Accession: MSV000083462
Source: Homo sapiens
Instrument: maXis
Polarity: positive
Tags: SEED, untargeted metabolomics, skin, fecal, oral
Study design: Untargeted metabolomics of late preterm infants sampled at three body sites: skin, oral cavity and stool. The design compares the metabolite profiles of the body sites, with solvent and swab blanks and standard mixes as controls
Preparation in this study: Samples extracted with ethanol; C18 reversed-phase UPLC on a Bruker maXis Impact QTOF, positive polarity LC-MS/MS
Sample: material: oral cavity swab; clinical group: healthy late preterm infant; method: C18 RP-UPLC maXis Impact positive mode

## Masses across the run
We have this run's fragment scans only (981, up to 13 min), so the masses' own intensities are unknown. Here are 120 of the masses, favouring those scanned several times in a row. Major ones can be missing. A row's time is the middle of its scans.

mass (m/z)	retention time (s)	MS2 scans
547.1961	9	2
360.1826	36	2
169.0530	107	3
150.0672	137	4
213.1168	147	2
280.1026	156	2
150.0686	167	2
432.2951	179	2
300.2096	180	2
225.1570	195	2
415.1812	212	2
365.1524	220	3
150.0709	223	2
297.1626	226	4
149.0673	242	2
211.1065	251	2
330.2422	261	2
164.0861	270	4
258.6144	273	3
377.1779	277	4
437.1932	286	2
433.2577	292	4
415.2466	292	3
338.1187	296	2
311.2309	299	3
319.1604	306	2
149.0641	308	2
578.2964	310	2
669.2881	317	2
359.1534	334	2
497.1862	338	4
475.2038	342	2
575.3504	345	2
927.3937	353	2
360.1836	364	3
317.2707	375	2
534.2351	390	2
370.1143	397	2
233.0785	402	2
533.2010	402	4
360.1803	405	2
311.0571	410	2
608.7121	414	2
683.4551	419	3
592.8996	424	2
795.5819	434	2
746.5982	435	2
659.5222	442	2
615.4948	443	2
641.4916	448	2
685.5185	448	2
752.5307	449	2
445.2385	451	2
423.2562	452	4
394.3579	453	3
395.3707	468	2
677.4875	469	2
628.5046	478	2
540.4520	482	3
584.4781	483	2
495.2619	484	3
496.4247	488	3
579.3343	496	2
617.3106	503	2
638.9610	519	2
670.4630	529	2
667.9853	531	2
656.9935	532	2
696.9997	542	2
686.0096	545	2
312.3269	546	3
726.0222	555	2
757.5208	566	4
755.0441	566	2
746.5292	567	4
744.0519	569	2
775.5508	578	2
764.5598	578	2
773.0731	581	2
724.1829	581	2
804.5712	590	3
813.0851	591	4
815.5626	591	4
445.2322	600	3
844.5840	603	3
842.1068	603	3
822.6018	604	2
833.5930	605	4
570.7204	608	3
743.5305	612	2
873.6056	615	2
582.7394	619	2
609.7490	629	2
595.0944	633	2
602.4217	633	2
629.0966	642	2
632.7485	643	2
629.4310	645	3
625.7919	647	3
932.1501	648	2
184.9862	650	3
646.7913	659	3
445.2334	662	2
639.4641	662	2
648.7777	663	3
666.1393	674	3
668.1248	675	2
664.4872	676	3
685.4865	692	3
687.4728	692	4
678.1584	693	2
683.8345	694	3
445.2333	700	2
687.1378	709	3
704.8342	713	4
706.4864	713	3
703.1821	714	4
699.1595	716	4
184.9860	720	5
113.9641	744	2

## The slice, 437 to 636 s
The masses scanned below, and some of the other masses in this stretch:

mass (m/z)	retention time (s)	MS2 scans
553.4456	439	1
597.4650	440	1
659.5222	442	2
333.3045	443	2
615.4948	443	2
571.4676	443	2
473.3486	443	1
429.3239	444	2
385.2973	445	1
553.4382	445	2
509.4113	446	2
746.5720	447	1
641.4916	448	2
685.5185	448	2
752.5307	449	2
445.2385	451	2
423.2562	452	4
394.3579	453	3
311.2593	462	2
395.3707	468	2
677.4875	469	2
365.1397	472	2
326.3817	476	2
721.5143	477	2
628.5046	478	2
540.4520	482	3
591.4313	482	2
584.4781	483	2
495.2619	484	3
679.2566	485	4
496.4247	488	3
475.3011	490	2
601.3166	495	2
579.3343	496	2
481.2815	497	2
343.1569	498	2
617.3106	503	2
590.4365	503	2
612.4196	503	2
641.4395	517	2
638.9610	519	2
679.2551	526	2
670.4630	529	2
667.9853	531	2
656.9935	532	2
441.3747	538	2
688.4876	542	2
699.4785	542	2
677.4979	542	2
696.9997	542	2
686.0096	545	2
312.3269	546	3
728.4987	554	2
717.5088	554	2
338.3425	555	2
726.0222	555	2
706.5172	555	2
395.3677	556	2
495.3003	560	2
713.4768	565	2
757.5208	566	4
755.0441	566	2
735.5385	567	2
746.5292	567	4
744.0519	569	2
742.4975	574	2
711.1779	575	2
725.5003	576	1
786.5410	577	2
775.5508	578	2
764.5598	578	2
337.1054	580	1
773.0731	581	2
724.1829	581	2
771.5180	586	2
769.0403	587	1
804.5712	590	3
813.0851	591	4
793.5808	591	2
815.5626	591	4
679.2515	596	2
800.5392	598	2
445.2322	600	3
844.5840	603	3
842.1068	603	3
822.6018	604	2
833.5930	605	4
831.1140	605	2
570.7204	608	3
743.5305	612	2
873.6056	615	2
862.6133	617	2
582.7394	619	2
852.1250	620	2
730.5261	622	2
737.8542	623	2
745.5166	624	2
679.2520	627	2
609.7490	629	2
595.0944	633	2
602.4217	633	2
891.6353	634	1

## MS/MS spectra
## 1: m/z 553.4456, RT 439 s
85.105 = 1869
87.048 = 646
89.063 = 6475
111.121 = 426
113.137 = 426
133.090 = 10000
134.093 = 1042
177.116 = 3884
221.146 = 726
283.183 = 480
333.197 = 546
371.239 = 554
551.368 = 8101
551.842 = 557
Best ion formula, uncertain: C28H61N2O8+. Another ion of the same compound would help confirm this.

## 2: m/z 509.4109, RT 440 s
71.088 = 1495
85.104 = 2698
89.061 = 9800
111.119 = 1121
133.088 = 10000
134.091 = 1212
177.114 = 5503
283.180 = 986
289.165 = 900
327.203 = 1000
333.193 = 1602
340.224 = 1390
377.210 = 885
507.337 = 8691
Best ion formula, uncertain: C27H57O8+. Much of the strong signal is not assigned to this ion.

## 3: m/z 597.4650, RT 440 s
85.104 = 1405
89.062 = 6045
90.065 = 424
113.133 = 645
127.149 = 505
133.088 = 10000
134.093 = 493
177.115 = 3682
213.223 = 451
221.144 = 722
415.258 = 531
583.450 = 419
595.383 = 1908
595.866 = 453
Ion C31H65O10+, likely [M+H]+ of C31H64O10; structure open. This scan alone may not settle the call. Confidence 0.77.
Peaks: 89.062 C4H9O2+ | 113.133 C8H17+ | 127.149 C9H19+ | 133.088 C6H13O3+ | 213.223 C14H29O+ | 415.258 C18H39O10+ loss of C13H26 | 583.450 C30H63O10+ loss of CH2
Structure candidates for C31H64O10 [M+H]+, most likely first: CCCCCCCCCCCCCOCCOCCOCCOCCOCCOCCOCCOCCOCCO 0.19 | CC(C)CCCCCCCCCCOCCOCCOCCOCCOCCOCCOCCOCCOCCO 0.03 | not listed 0.78

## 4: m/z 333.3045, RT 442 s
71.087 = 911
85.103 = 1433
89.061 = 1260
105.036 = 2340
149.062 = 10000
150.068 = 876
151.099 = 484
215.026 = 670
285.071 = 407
Ion formula C19H41O4+; adduct and structure open. This scan alone may not settle the call. Much of the strong signal is not assigned to this ion.

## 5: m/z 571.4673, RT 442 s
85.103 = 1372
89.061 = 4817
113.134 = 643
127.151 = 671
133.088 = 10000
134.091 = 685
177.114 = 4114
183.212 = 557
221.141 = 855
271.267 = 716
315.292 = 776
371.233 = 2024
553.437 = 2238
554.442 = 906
By mass alone: 113.134 C8H17+, 89.061 C4H9O2+, 85.103 C6H13+. Possible markers: 89.061 (polyethylene glycol unit).

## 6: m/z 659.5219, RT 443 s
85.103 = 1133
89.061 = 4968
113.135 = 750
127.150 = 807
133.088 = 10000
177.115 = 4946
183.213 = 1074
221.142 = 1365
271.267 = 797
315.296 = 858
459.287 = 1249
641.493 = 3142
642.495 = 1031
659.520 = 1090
Best ion formula, uncertain: C39H72NaO6+.
Peaks: 85.103 C6H13+ | 127.150 C9H19+ | 659.520 precursor

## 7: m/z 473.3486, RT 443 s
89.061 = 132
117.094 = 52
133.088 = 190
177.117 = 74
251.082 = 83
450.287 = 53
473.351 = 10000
Best ion formula, uncertain: C24H50NaO7+. This scan alone may not settle the call.

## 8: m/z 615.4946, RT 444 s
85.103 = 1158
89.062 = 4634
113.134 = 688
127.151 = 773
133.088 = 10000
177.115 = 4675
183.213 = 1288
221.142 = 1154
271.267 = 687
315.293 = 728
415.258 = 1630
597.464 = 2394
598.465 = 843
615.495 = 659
By mass alone: 113.134 C8H17+, 89.062 C4H9O2+, 85.103 C6H13+. Possible markers: 89.062 (polyethylene glycol unit). Ranked ion formulas (unconfirmed): C34H67N2O7+ 0.33.

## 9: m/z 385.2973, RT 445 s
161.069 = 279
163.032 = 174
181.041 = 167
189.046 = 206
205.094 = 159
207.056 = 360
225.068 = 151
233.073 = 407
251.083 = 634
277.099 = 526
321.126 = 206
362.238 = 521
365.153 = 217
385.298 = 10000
No confident match or formula.

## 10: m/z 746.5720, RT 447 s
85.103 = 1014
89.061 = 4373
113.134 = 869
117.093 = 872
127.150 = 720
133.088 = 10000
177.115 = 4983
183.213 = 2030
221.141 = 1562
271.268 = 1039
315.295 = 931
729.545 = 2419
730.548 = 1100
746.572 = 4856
Best ion formula, uncertain: C37H80NO13+. This scan alone may not settle the call. Confidence 0.70.
Peaks: 89.061 C4H9O2+ | 113.134 C8H17+ | 127.150 C9H19+ | 183.213 C13H27+ | 221.141 C10H21O5+ | 729.545 C37H77O13+ loss of NH3 | 746.572 precursor

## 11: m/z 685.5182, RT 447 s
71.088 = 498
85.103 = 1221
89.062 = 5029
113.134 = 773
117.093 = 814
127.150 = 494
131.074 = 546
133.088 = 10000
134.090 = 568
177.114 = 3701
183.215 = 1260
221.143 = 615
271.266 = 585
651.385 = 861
Best ion formula, uncertain: C35H73O12+. This scan alone may not settle the call. Confidence 0.72.
Peaks: 85.103 C6H13+ | 89.062 C4H9O2+ | 113.134 C8H17+ | 117.093 C6H13O2+ | 127.150 C9H19+ | 133.088 C6H13O3+ | 177.114 C8H17O4+ | 271.266 C17H35O2+
Structure candidates for C35H72O12 [M+H]+, most likely first: CCCCCCCCCCCCCOCCOCCOCCOCCOCCOCCOCCOCCOCCOCCOCCO 0.23 | not listed 0.77

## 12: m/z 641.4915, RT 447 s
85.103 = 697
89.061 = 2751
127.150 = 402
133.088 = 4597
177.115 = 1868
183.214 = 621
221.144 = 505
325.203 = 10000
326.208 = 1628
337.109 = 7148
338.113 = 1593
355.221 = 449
Best ion formula, uncertain: C33H69O11+. This scan alone may not settle the call.

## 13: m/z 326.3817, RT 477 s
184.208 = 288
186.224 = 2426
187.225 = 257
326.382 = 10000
Tentatively Didecyl-dimethylammonium, CCCCCCCCCC[N+](C)(C)CCCCCCCCCC or a related isomer (C22H48N, [M]+). This scan alone may not settle the call. Confidence 0.57.
Peaks: 184.208 C12H26N+ loss of C10H22 | 186.224 C12H28N+ loss of C10H20 | 326.382 precursor

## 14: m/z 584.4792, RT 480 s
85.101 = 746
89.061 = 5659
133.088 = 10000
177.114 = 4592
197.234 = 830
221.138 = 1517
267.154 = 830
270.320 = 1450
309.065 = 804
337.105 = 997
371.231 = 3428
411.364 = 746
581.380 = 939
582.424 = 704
Tentatively CCCCCCCCCCCCCCOCCOCCOCCOCCOCCOCCOCCOCCO or a related isomer (C30H62O9, [M+NH4]+). This scan alone may not settle the call. Confidence 0.51.
Peaks: 85.101 C6H13+ | 89.061 C4H9O2+ | 133.088 C6H13O3+ | 177.114 C8H17O4+ | 221.138 C10H21O5+ | 371.231 C16H35O9+

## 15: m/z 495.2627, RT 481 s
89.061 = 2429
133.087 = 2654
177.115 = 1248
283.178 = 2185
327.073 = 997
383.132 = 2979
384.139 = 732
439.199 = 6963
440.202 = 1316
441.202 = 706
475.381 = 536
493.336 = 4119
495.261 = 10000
Best ion formula, uncertain: C30H40O4P+. This scan alone may not settle the call.

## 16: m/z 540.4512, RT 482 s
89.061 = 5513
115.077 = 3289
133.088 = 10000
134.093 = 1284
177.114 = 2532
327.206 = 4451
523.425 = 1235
Tentatively CCCCCCCCCCCCCCOCCOCCOCCOCCOCCOCCOCCO or a related isomer (C28H58O8, [M+NH4]+). Confidence 0.59.
Peaks: 115.077 C6H11O2+ | 523.425 C28H59O8+ loss of NH3

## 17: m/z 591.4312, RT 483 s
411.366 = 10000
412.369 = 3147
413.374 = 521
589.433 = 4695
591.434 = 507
Ion C35H59O7+, likely [M+H]+ of C35H58O7; structure open. This scan alone may not settle the call. Confidence 0.84.
Peaks: 411.366 C29H47O+ loss of C6H12O6 | 591.434 precursor
Structure candidates for C35H58O7 [M+H]+, most likely first: CCC(CCC(C)C1CCC2C3C(=O)C=C4CC(OC5OC(CO)C(O)C(O)C5O)CCC4(C)C3CCC12C)C(C)C 0.38 | not listed 0.62

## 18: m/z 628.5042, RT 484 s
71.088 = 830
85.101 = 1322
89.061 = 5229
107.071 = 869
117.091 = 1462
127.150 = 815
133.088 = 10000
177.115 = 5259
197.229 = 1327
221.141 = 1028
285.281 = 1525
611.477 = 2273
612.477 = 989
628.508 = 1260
Best ion formula, uncertain: C32H70NO10+. This scan alone may not settle the call. Confidence 0.70.
Peaks: 85.101 C6H13+ | 89.061 C4H9O2+ | 107.071 C4H11O3+ | 117.091 C6H13O2+ | 133.088 C6H13O3+ | 221.141 C10H21O5+ | 285.281 C18H37O2+ | 611.477 C32H67O10+ loss of NH3

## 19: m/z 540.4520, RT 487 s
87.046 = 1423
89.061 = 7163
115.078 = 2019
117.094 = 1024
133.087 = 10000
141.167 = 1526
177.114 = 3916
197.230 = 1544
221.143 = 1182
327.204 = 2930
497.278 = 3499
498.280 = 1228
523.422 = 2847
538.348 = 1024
Tentatively CCCCCCCCCCCCCCOCCOCCOCCOCCOCCOCCOCCO or a related isomer (C28H58O8, [M+NH4]+). This scan alone may not settle the call. Confidence 0.52.
Peaks: 87.046 C4H7O2+ | 327.204 C14H31O8+ | 523.422 C28H59O8+ loss of NH3

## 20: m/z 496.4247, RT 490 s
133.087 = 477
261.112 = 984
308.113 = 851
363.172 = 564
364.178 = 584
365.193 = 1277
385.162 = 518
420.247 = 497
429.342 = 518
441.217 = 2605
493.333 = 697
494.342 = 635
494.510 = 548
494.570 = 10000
Best ion formula, uncertain: C26H58NO7+. This scan alone may not settle the call. Much of the strong signal is not assigned to this ion.

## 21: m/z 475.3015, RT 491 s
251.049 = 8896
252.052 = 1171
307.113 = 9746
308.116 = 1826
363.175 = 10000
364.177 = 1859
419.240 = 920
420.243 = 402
Ion C28H44O4P+, likely [M+H]+ of C28H43O4P; structure open. Confidence 0.90.
Peaks: 307.113 C16H20O4P+ loss of C12H24 | 363.175 C20H28O4P+ loss of C8H16 | 419.240 C24H36O4P+ loss of C4H8

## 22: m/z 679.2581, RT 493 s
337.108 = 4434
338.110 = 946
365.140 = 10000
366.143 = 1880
Ranked ion formulas (unconfirmed): C33H43O15+ 0.28; C31H44NaO15+ 0.09.

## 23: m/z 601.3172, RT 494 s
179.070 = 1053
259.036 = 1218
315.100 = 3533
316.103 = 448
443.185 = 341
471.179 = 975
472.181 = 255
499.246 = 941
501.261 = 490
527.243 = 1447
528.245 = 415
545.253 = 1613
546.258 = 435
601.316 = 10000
Ion C28H51NaO10P+, likely [M+Na]+ of C28H51O10P; structure open. This scan alone may not settle the call. Confidence 0.76.
Peaks: 471.179 C20H33NaO9P+ loss of C8H18O | 527.243 C24H41NaO9P+ loss of C4H10O | 545.253 C24H43NaO10P+ loss of C4H8 | 601.316 precursor

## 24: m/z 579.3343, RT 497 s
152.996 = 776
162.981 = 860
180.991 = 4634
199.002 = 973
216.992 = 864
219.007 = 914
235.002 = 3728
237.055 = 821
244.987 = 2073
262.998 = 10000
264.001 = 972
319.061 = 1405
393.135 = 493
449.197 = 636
Elutes with scan 23, and together they fit one molecule, C28H51O10P, as [M+Na]+ there and [M+H]+ here. So this ion is probably C28H52O10P+.

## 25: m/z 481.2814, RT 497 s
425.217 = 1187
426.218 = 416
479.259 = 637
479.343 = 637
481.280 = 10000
Best ion formula, uncertain: C32H37N2O2+. This scan alone may not settle the call.

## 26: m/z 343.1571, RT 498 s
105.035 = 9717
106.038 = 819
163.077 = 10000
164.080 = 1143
[M+H]+ of C20H22O5; best candidate, uncertain: Di(propylene glycol) dibenzoate, CC(COCC(C)OC(=O)c1ccccc1)OC(=O)c1ccccc1. Confidence 0.61. Class: Benzene and substituted derivatives.
Peaks: 105.035 C7H5O+ | 163.077 C10H11O2+ loss of C10H12O3
Structure candidates for C20H22O5 [M+H]+, most likely first: Di(propylene glycol) dibenzoate, CC(COCC(C)OC(=O)c1ccccc1)OC(=O)c1ccccc1 0.61 | 2-(2-benzoyloxypropoxy)propyl benzoate, CC(COC(=O)c1ccccc1)OCC(C)OC(=O)c1ccccc1 0.11 | 3-(3-benzoyloxypropoxy)propyl benzoate, O=C(OCCCOCCCOC(=O)c1ccccc1)c1ccccc1 0.10 | 2-(1-benzoyloxypropan-2-yloxy)propyl benzoate, CC(COC(=O)c1ccccc1)OC(C)COC(=O)c1ccccc1 0.09 | not listed 0.09

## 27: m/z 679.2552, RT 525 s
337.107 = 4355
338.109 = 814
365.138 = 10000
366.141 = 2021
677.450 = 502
Ranked ion formulas (unconfirmed): C40H39O10+ 0.17.

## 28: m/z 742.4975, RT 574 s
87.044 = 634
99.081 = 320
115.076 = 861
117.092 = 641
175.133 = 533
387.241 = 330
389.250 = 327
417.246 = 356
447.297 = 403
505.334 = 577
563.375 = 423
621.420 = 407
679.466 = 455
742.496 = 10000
By mass alone: 87.044 C4H7O2+. Ranked ion formulas (unconfirmed): C40H73NO9P+ 0.10.

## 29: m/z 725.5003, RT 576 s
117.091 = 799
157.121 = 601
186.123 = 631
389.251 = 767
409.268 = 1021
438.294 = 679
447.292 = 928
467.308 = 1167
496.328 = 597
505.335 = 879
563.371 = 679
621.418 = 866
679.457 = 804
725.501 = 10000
Neutral losses: C2H6O to 679.457.

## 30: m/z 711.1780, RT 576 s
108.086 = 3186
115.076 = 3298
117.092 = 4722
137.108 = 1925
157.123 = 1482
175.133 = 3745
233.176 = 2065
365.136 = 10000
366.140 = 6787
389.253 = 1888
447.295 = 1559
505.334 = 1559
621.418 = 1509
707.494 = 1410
By mass alone: 137.108 C8H13N2+.

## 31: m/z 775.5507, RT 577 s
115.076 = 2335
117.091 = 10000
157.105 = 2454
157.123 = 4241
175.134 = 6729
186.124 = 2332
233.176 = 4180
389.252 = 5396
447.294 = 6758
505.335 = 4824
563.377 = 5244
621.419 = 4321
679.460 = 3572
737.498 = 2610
No confident match or formula.

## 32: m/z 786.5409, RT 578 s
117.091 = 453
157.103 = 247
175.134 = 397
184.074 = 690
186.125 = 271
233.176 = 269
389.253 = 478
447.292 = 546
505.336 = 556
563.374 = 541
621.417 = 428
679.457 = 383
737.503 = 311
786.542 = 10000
Best ion formula, uncertain: C44H78NNaO7P+. Another ion of the same compound would help confirm this.

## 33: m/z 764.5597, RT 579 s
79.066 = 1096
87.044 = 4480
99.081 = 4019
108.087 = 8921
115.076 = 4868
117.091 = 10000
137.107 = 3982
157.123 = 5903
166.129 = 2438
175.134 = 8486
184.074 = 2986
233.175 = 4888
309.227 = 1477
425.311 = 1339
Likely the lipid PC O-36:6 (C44H78NO7P, [M+H]+). This scan alone may not settle the call. Confidence 0.73.
Peaks: 87.044 C4H7O2+ | 99.081 C6H11O+ | 115.076 C6H11O2+ | 117.091 C6H13O2+ | 157.123 C9H17O2+ | 175.134 C9H19O3+ | 184.074 C5H15NO4P+ | 233.175 C12H25O4+ | 425.311 C28H41O3+

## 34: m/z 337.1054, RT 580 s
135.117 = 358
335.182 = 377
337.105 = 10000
Best ion formula, uncertain: C18H18NaO5+. This scan alone may not settle the call.

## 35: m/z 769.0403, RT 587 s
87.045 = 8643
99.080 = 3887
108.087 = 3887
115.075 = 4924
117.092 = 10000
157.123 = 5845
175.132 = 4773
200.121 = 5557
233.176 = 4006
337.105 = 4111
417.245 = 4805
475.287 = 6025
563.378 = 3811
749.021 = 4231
By mass alone: 87.045 C4H7O2+.

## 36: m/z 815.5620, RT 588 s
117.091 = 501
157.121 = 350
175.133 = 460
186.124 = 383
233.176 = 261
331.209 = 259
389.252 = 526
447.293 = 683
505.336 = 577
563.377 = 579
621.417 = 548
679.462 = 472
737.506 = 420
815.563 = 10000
Best ion formula, uncertain: C46H81NaO8P+. Another ion of the same compound would help confirm this.

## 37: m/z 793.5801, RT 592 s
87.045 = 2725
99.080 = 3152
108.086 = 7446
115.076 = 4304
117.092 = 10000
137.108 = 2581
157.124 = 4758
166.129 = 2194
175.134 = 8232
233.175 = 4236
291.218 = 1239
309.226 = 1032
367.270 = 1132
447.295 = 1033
By mass alone: 137.108 C8H13N2+, 87.045 C4H7O2+.

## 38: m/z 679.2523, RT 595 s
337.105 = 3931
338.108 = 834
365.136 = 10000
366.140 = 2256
Ranked ion formulas (unconfirmed): C40H39O10+ 0.16.

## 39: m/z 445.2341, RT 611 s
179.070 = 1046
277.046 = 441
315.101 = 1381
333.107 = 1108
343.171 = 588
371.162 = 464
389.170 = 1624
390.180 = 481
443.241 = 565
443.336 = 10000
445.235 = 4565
Best ion formula, uncertain: C20H39NaO7P+.

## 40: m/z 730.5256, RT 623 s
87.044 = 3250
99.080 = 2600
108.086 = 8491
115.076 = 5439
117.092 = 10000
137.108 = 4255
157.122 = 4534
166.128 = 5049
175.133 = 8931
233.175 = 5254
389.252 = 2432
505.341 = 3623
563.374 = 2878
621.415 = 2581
By mass alone: 87.044 C4H7O2+.

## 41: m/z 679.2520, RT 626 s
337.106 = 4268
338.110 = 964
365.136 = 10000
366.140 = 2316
Ranked ion formulas (unconfirmed): C40H39O10+ 0.15.

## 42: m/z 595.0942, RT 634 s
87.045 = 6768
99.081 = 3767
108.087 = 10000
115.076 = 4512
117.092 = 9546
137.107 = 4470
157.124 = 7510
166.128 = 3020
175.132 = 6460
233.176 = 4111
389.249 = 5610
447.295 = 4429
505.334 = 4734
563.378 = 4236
By mass alone: 157.124 C9H17O2+, 87.045 C4H7O2+.

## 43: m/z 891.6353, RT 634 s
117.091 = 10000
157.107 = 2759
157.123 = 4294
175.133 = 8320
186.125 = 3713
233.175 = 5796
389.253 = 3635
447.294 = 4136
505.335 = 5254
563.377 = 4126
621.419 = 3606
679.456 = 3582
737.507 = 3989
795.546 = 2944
No annotation.

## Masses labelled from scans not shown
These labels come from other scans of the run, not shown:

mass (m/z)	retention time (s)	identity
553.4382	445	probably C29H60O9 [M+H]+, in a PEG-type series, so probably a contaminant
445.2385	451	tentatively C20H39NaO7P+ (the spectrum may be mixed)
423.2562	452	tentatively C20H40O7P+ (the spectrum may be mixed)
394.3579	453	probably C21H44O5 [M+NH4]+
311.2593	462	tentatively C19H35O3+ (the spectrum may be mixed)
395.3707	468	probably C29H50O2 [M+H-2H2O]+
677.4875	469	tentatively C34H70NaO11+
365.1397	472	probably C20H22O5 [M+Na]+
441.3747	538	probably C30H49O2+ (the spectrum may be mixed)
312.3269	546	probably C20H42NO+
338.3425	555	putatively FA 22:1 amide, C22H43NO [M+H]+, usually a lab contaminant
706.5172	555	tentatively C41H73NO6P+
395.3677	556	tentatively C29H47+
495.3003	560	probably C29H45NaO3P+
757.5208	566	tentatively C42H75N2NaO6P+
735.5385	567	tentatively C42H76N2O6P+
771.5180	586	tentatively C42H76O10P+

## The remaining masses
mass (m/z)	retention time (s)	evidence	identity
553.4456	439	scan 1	tentatively C28H61N2O8+
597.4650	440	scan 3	probably C31H64O10 [M+H]+, in a PEG-type series, so probably a contaminant
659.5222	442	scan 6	tentatively C39H72NaO6+
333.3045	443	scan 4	probably C19H41O4+ (the spectrum may be mixed)
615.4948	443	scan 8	unlabelled
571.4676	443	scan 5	unlabelled
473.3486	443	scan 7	tentatively C24H50NaO7+
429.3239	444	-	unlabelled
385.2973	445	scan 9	unlabelled
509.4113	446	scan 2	tentatively C27H57O8+ (the spectrum may be mixed), in a PEG-type series, so probably a contaminant
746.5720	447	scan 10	tentatively C37H80NO13+
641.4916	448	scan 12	tentatively C33H69O11+, in a PEG-type series, so probably a contaminant
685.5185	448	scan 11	tentatively C35H73O12+, in a PEG-type series, so probably a contaminant
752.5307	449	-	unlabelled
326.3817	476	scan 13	tentatively Didecyl-dimethylammonium or an isomer, C22H48N [M]+, usually a lab contaminant
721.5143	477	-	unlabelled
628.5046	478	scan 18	tentatively C32H70NO10+
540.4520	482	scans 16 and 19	tentatively CCCCCCCCCCCCCCOCCOCCOCCOCCOCCOCCOCCO or an isomer, C28H58O8 [M+NH4]+, usually a lab contaminant
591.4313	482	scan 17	probably C35H58O7 [M+H]+
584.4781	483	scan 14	tentatively CCCCCCCCCCCCCCOCCOCCOCCOCCOCCOCCOCCOCCO or an isomer, C30H62O9 [M+NH4]+, usually a lab contaminant
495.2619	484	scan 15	tentatively C30H40O4P+
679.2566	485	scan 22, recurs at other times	unlabelled (perhaps background, or a peak's tail)
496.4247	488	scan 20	tentatively C26H58NO7+ (the spectrum may be mixed)
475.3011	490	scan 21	probably C28H43O4P [M+H]+
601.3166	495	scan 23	probably C28H51O10P [M+Na]+
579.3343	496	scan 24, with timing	probably [M+H]+ of the molecule that gives 601.3166 (C28H51O10P)
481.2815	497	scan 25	tentatively C32H37N2O2+
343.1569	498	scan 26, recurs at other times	tentatively Di(propylene glycol) dibenzoate, C20H22O5 [M+H]+, usually a lab contaminant (perhaps background, or a peak's tail)
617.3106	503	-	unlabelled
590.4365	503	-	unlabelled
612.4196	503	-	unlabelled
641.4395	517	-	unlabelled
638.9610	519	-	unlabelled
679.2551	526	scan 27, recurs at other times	unlabelled (perhaps background, or a peak's tail)
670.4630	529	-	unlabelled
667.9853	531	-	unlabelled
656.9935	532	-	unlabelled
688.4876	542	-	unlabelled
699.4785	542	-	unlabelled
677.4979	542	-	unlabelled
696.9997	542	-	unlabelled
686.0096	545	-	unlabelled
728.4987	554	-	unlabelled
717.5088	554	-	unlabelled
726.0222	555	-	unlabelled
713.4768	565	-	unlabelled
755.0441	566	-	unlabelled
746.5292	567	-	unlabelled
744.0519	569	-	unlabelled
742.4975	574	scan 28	unlabelled
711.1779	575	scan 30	unlabelled
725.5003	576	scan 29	unlabelled
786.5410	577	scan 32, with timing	probably [M+Na]+ of the molecule that gives 764.5598 (likely PC O-36:6)
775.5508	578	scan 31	unlabelled
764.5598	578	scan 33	likely PC O-36:6, C44H78NO7P [M+H]+
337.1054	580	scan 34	tentatively C18H18NaO5+
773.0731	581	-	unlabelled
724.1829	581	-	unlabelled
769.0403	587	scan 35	unlabelled
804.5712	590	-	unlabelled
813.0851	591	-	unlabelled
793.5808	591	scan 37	unlabelled
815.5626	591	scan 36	tentatively C46H81NaO8P+
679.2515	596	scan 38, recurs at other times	unlabelled (perhaps background, or a peak's tail)
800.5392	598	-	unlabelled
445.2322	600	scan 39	tentatively C20H39NaO7P+
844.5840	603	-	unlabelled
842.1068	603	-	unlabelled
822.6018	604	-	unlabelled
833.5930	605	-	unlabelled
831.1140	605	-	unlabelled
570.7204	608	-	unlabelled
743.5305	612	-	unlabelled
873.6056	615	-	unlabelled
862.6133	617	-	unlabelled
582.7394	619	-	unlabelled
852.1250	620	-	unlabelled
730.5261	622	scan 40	unlabelled
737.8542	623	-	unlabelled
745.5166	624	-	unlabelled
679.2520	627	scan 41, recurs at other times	unlabelled (perhaps background, or a peak's tail)
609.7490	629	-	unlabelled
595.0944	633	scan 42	unlabelled
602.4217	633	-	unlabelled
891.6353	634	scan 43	unlabelled

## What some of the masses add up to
- At 495 s, 2 masses probably come from one molecule, C28H51O10P: 601.3166 [M+Na]+ and 579.3343 [M+H]+.
- At 578 s, 2 masses probably come from one molecule, likely PC O-36:6 (C44H78NO7P): 764.5598 [M+H]+ and 786.5410 [M+Na]+.